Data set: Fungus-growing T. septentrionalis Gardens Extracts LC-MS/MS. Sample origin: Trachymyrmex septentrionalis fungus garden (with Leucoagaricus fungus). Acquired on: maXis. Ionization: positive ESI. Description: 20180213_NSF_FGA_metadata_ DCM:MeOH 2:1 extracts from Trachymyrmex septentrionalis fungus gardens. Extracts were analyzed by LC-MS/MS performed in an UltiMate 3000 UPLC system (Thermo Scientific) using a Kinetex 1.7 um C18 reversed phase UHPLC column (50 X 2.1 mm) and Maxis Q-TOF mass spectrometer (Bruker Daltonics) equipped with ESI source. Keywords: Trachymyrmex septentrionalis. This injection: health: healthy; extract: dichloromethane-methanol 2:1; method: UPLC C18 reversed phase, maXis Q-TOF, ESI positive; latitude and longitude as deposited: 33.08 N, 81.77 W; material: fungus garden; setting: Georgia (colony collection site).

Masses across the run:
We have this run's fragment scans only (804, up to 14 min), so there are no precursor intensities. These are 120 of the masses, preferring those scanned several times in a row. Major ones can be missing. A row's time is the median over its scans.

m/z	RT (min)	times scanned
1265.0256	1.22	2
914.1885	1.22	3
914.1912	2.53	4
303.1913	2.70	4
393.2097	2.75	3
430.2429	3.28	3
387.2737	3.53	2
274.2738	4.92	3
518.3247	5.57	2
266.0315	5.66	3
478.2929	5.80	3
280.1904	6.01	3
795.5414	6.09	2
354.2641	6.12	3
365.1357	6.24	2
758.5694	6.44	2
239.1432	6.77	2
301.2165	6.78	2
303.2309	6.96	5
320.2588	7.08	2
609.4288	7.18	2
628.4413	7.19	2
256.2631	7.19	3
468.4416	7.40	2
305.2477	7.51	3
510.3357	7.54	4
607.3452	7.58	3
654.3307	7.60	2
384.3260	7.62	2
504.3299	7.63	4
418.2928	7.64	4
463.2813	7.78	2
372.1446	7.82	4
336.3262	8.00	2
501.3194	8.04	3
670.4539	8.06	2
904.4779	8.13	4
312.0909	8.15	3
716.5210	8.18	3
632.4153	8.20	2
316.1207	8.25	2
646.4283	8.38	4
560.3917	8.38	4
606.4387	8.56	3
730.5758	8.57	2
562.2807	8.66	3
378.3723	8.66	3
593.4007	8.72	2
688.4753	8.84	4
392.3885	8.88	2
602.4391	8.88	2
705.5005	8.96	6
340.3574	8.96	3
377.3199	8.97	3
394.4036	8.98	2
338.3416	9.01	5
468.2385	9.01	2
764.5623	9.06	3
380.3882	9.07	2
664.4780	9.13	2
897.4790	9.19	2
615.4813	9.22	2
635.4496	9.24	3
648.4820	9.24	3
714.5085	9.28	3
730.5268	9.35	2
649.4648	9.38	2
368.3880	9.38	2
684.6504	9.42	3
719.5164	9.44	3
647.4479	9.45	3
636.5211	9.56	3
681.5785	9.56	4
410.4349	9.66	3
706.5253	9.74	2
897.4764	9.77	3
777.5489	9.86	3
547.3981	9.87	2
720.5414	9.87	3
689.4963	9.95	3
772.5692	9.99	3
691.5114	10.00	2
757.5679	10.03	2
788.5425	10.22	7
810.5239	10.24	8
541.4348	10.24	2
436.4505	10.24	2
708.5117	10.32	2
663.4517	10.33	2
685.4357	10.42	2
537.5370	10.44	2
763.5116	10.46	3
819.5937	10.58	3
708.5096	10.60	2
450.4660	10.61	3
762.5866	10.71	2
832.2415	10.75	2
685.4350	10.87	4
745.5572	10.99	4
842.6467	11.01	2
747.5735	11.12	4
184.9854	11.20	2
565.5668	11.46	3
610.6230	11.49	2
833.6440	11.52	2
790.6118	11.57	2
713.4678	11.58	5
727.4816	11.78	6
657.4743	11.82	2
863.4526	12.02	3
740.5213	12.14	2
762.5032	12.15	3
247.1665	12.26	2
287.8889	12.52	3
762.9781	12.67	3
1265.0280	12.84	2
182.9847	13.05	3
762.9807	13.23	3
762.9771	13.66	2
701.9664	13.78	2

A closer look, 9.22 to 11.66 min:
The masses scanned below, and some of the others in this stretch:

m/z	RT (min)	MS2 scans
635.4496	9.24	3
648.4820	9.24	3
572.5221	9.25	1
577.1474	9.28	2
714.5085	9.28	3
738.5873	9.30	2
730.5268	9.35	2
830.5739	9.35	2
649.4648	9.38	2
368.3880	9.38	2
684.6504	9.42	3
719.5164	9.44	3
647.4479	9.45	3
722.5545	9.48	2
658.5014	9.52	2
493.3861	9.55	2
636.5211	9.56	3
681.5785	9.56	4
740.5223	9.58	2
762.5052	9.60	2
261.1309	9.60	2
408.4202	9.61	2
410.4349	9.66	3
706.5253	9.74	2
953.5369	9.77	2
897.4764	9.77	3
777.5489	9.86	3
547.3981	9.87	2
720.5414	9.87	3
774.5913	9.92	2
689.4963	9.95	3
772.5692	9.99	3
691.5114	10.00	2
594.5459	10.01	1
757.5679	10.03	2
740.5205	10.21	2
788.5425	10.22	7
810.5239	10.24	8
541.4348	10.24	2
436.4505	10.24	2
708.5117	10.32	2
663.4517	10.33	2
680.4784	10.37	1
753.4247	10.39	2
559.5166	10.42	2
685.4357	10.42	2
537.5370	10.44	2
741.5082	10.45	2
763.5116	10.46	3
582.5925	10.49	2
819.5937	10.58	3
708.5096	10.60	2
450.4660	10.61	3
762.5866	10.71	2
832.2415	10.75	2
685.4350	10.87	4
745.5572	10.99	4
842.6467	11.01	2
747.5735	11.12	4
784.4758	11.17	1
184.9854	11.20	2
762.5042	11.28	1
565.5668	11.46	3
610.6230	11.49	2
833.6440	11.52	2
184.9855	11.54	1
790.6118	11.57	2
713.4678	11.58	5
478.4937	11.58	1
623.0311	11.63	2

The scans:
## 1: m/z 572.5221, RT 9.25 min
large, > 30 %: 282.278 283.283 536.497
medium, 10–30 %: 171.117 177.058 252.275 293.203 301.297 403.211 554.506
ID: Best ion formula, uncertain: C34H70NO5+.

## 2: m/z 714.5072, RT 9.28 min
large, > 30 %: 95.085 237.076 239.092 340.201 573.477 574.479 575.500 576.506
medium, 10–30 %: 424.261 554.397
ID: Best ion formula, uncertain: C39H73NO8P+. Confidence 0.82. Likely class: Glycerophospholipids. This scan alone may not settle the call.
Peak assignments: m/z 95.085 C7H11+; m/z 237.076 C12H13O5+; m/z 239.092 C12H15O5+; m/z 424.261 C23H39NO4P+; m/z 554.397 C31H57NO5P+

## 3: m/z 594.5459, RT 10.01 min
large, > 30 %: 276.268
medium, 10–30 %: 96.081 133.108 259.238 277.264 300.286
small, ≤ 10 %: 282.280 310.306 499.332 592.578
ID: Best ion formula, uncertain: C37H72NO4+. Confidence 0.81.
Peak assignments: m/z 96.081 C6H10N+; m/z 276.268 C19H34N+; m/z 282.280 C18H36NO+

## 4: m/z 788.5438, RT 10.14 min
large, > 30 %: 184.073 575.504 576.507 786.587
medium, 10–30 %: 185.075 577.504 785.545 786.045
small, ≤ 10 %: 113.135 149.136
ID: Probably PS 36:2, C42H78NO10P, as [M+H]+. Confidence 0.74.
Peak assignments: m/z 184.073 C5H15NO4P+; m/z 575.504 C37H67O4+; m/z 577.504 C33H69O7+

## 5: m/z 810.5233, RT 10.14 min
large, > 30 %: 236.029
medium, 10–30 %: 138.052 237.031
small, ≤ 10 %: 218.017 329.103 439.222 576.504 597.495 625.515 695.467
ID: Elutes with scan 4, and together they fit one molecule, C42H78NO10P, as [M+H]+ there and [M+Na]+ here. That would make the ion C42H78NNaO10P+.
Peak assignments: m/z 138.052 C5H9NNaO2+; m/z 218.017 C5H10NNaO5P+; m/z 236.029 C5H12NNaO6P+; m/z 329.103 C18H17O6+

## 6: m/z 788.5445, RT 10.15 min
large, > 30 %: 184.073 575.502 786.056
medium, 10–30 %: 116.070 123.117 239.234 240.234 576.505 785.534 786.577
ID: Ion C42H79NO10P+, likely [M+H]+ of C42H78NO10P; structure open. Confidence 0.74.
Chance of each structure for C42H78NO10P [M+H]+: 19% CCCCCC=CCC=CCCCCCCCC(=O)OC(COC(=O)CCCCCCCCCCCCCCC)COP(=O)(O)OCCNC(C)C(=O)O; 81% none of these
Peak assignments: m/z 116.070 C5H10NO2+; m/z 123.117 C9H15+; m/z 184.073 C5H15NO4P+; m/z 240.234 C15H30NO+; m/z 575.502 C37H67O4+

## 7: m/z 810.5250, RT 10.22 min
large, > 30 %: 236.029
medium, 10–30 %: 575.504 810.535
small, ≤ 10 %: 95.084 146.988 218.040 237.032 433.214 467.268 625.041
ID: Appears at about the same time as scan 4, and the two masses fit one molecule, C42H78NO10P, as [M+H]+ there and [M+Na]+ here. The ion is then C42H78NNaO10P+.
Peak assignments: m/z 236.029 C5H12NNaO6P+; m/z 810.535 precursor

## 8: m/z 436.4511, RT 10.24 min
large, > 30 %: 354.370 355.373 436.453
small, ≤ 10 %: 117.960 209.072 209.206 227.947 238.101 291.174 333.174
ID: The ion is C29H58NO+. This scan alone may not settle the call.

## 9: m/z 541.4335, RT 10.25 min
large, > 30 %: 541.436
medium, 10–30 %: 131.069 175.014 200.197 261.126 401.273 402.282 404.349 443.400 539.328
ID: Best ion formula, uncertain: C30H63NaO4P+. Another ion of the same compound would help confirm this. Much of the strong signal is not assigned to this ion.

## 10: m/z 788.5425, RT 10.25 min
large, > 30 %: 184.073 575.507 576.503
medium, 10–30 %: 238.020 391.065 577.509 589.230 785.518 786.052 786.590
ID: Tentatively the lipid PS 36:2 (C42H78NO10P, [M+H]+). Confidence 0.57.
Peak assignments: m/z 184.073 C5H15NO4P+

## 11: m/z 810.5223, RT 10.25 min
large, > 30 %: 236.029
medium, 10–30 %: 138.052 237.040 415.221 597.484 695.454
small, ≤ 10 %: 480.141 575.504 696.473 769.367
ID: Appears at about the same time as scan 4, and together they fit one molecule, C42H78NO10P, as [M+H]+ there and [M+Na]+ here. So this ion is probably C42H78NNaO10P+.
Chance of each structure for C42H78NO10P [M+Na]+: 38% CCCCCC=CCC=CCCCCCCCC(=O)OC(COC(=O)CCCCCCCCCCCCCCC)COP(=O)(O)OCCNC(C)C(=O)O; 62% none of these
Peak assignments: m/z 138.052 C5H9NNaO2+; m/z 236.029 C5H12NNaO6P+; m/z 237.040 C11H9O6+

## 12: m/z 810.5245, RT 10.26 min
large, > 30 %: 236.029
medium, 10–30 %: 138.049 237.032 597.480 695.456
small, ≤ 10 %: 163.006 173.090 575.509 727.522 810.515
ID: Elutes with scan 4, and together they fit one molecule, C42H78NO10P, as [M+H]+ there and [M+Na]+ here. Tentatively the lipid PS 36:2 (C42H78NO10P, [M+Na]+). Confidence 0.56.
Peak assignments: m/z 236.029 C5H12NNaO6P+

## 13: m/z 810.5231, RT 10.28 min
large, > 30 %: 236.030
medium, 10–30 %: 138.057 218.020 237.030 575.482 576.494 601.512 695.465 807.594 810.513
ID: Elutes with scan 4, and the two masses fit one molecule, C42H78NO10P, as [M+H]+ there and [M+Na]+ here. The ion is then C42H78NNaO10P+.

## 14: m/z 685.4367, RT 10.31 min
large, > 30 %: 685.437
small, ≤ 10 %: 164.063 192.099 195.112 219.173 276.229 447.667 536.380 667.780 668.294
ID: The ion is C42H63NaO4P+. Another ion of the same compound would help confirm this.

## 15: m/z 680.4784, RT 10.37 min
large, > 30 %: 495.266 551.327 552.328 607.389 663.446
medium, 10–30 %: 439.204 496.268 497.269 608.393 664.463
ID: [M+NH4]+ of C42H63O4P, probably Tris(2,4-di-tert-butylphenyl)phosphate, CC(C)(C)c1ccc(OP(=O)(Oc2ccc(C(C)(C)C)cc2C(C)(C)C)Oc2ccc(C(C)(C)C)cc2C(C)(C)C)c(C(C)(C)C)c1. Confidence 0.80.
Chance of each structure for C42H63O4P [M+NH4]+: 80% Tris(2,4-di-tert-butylphenyl)phosphate, CC(C)(C)c1ccc(OP(=O)(Oc2ccc(C(C)(C)C)cc2C(C)(C)C)Oc2ccc(C(C)(C)C)cc2C(C)(C)C)c(C(C)(C)C)c1; 20% none of these
Peak assignments: m/z 439.204 C26H32O4P+; m/z 495.266 C30H40O4P+; m/z 551.327 C34H48O4P+; m/z 607.389 C38H56O4P+ loss of C4H11N; m/z 664.463 C42H65O4P+•

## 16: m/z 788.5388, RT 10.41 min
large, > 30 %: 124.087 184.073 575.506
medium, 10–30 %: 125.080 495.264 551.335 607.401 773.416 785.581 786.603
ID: Best ion formula, uncertain: C42H79NO10P+. This scan alone may not settle the call. Much of the strong signal is not assigned to this ion.

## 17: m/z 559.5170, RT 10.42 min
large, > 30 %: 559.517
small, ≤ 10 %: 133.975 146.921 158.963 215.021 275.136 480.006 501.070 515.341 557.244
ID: Best ion formula, uncertain: C34H68N2NaO2+. Another ion of the same compound would help confirm this.

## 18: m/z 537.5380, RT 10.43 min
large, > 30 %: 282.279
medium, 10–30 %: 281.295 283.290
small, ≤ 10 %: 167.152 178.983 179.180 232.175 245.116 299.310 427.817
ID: Ion C34H69N2O2+, likely [M+H]+ of C34H68N2O2; structure open. This scan alone may not settle the call. Confidence 0.88.
Chance of each structure for C34H68N2O2 [M+H]+: 41% N-[2-(hexadecanoylamino)ethyl]hexadecanamide, CCCCCCCCCCCCCCCC(=O)NCCNC(=O)CCCCCCCCCCCCCCC; 59% none of these
Peak assignments: m/z 179.180 C13H23+; m/z 281.295 C18H37N2+; m/z 282.279 C18H36NO+

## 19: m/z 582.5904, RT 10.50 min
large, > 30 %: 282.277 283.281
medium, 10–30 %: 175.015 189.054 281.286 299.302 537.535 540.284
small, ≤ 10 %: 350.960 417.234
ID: Tentatively N-[2-(hexadecanoylamino)ethyl]octadecanamide, CCCCCCCCCCCCCCCCCC(=O)NCCNC(=O)CCCCCCCCCCCCCCC or a related isomer (C36H72N2O2, [M+NH4]+). This scan alone may not settle the call. Confidence 0.59.
Peak assignments: m/z 281.286 C19H37O+; m/z 282.277 C18H36NO+; m/z 537.535 C34H69N2O2+ loss of C2H7N

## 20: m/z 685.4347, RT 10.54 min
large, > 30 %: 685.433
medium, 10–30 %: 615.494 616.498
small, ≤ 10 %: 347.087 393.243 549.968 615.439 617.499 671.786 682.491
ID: Appears at about the same time as scan 15, and together they fit one molecule, C42H63O4P, as [M+NH4]+ there and [M+Na]+ here. That would make the ion C42H63NaO4P+.

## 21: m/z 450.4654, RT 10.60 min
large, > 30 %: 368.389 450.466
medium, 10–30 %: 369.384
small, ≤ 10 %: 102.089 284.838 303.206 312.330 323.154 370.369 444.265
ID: Ion C30H60NO+, likely [M+H]+ of C30H59NO; structure open. This scan alone may not settle the call. Confidence 0.73.
Peak assignments: m/z 368.389 C24H50NO+ loss of C6H10; m/z 450.466 precursor

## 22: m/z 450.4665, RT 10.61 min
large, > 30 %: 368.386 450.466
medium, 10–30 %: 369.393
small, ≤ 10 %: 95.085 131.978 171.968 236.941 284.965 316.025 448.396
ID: Best ion formula, uncertain: C30H60NO+. This scan alone may not settle the call. Confidence 0.88.
Peak assignments: m/z 368.386 C24H50NO+ loss of C6H10; m/z 450.466 precursor

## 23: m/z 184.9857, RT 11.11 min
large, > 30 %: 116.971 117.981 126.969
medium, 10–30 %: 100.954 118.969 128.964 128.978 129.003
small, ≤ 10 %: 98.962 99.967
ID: Likely inorganic or metal-containing ion. Confidence 0.80.

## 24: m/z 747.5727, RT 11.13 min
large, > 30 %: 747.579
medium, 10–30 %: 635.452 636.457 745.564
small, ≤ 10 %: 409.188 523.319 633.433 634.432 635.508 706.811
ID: Candidate ion formulas, none certain: C45H79O8+, score 0.15.

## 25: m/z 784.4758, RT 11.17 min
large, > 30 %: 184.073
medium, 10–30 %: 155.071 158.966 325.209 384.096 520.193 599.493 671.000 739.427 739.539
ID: Best ion formula, uncertain: C41H71NO11P+.

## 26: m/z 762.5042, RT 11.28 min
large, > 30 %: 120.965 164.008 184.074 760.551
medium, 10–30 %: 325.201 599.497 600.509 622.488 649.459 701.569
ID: Best ion formula, uncertain: C41H74NNaO8P+. Confidence 0.74. Likely class: Glycerophospholipids.
Peak assignments: m/z 164.008 C2H8NNaO4P+; m/z 622.488 C40H64NO4+

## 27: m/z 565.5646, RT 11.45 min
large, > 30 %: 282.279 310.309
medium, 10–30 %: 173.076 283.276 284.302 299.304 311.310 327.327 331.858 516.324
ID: Best ion formula, uncertain: C36H73N2O2+. Confidence 0.56.
Chance of each structure for C36H72N2O2 [M+H]+: 38% N-[2-(hexadecanoylamino)ethyl]octadecanamide, CCCCCCCCCCCCCCCCCC(=O)NCCNC(=O)CCCCCCCCCCCCCCC; 62% none of these
Peak assignments: m/z 282.279 C18H36NO+; m/z 283.276 C17H35N2O+; m/z 299.304 C18H39N2O+; m/z 310.309 C20H40NO+; m/z 327.327 C21H43O2+

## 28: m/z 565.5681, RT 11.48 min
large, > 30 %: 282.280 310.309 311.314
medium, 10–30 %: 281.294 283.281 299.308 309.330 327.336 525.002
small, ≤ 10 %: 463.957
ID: [M+H]+ of C36H72N2O2; probably N-[2-(hexadecanoylamino)ethyl]octadecanamide, CCCCCCCCCCCCCCCCCC(=O)NCCNC(=O)CCCCCCCCCCCCCCC or a near isomer. Confidence 0.72.
Peak assignments: m/z 281.294 C18H37N2+; m/z 282.280 C18H36NO+; m/z 310.309 C20H40NO+; m/z 327.336 C20H43N2O+

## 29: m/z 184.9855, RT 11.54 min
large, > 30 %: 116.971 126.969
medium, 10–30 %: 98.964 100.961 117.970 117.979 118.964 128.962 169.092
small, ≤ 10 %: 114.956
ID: Likely inorganic or metal-containing ion. Confidence 0.80.

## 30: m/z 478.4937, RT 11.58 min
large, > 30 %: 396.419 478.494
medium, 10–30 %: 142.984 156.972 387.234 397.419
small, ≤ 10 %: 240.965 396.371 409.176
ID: Best ion formula, uncertain: C32H64NO+. This scan alone may not settle the call. Confidence 0.57.
Peak assignments: m/z 396.419 C26H54NO+ loss of C6H10; m/z 478.494 precursor

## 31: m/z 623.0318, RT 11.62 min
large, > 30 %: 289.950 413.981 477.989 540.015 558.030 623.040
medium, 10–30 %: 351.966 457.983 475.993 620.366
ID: Unknown.

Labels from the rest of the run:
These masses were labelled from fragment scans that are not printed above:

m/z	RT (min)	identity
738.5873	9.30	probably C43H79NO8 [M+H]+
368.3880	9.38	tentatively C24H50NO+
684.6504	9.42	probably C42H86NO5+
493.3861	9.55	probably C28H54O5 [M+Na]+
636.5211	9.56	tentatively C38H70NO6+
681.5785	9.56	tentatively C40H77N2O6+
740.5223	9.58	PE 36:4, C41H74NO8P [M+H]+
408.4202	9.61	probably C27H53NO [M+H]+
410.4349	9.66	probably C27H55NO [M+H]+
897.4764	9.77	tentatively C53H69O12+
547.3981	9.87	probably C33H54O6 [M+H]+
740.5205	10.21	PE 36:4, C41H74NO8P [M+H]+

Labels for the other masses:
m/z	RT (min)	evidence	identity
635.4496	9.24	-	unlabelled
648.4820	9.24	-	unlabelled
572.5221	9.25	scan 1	tentatively C34H70NO5+
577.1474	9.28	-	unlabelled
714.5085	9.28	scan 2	tentatively C39H73NO8P+
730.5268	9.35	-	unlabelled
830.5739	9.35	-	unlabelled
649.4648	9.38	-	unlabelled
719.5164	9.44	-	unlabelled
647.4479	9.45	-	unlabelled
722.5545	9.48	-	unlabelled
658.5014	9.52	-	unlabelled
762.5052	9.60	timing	probably [M+Na]+ of the molecule that gives 740.5223 (PE 36:4)
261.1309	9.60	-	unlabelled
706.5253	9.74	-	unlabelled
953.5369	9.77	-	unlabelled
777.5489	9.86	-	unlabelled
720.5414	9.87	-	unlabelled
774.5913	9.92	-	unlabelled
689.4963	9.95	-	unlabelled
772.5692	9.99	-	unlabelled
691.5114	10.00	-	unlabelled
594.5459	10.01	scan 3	tentatively C37H72NO4+
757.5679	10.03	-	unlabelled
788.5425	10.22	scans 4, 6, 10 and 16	likely PS 36:2, C42H78NO10P [M+H]+
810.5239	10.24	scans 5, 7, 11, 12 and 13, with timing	probably [M+Na]+ of the molecule that gives 788.5425 (likely PS 36:2)
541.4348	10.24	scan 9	tentatively C30H63NaO4P+ (the spectrum may be mixed)
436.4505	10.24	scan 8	probably C29H58NO+
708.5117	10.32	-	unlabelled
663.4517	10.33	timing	probably [M+H]+ of the molecule that gives 680.4784 (likely Tris(2,4-di-tert-butylphenyl)phosphate), usually a lab contaminant
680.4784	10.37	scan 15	likely Tris(2,4-di-tert-butylphenyl)phosphate, C42H63O4P [M+NH4]+, usually a lab contaminant
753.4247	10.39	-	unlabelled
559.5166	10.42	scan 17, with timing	probably [M+Na]+ of the molecule that gives 537.5370 (C34H68N2O2)
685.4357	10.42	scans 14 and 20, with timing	probably [M+Na]+ of the molecule that gives 680.4784 (likely Tris(2,4-di-tert-butylphenyl)phosphate), usually a lab contaminant
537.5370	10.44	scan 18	probably C34H68N2O2 [M+H]+
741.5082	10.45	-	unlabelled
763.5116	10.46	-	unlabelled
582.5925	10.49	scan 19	tentatively N-[2-(hexadecanoylamino)ethyl]octadecanamide or an isomer, C36H72N2O2 [M+NH4]+, usually a lab contaminant
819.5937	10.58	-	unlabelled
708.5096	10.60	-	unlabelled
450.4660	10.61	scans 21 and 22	probably C30H59NO [M+H]+
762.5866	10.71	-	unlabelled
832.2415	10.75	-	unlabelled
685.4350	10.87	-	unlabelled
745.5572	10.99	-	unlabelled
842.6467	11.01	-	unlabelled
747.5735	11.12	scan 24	unlabelled
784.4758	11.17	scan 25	tentatively C41H71NO11P+
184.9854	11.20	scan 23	probably an inorganic or metal-containing ion
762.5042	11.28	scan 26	tentatively C41H74NNaO8P+
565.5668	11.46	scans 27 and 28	likely N-[2-(hexadecanoylamino)ethyl]octadecanamide or an isomer, C36H72N2O2 [M+H]+, usually a lab contaminant
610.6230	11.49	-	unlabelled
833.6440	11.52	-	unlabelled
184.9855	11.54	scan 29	probably an inorganic or metal-containing ion
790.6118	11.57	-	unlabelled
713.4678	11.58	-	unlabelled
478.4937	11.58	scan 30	tentatively C32H64NO+
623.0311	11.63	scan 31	unlabelled

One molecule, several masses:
- At 9.58 min, 2 masses probably come from one molecule, PE 36:4 (C41H74NO8P): 740.5223 [M+H]+ and 762.5052 [M+Na]+.
- At 10.22 min, 2 masses probably come from one molecule, likely PS 36:2 (C42H78NO10P): 788.5425 [M+H]+ and 810.5239 [M+Na]+.
- At 10.37 min, 3 masses probably come from one molecule, likely Tris(2,4-di-tert-butylphenyl)phosphate (C42H63O4P), usually a lab contaminant: 680.4784 [M+NH4]+, 663.4517 [M+H]+ and 685.4357 [M+Na]+.
- At 10.44 min, 2 masses probably come from one molecule, C34H68N2O2: 537.5370 [M+H]+ and 559.5166 [M+Na]+.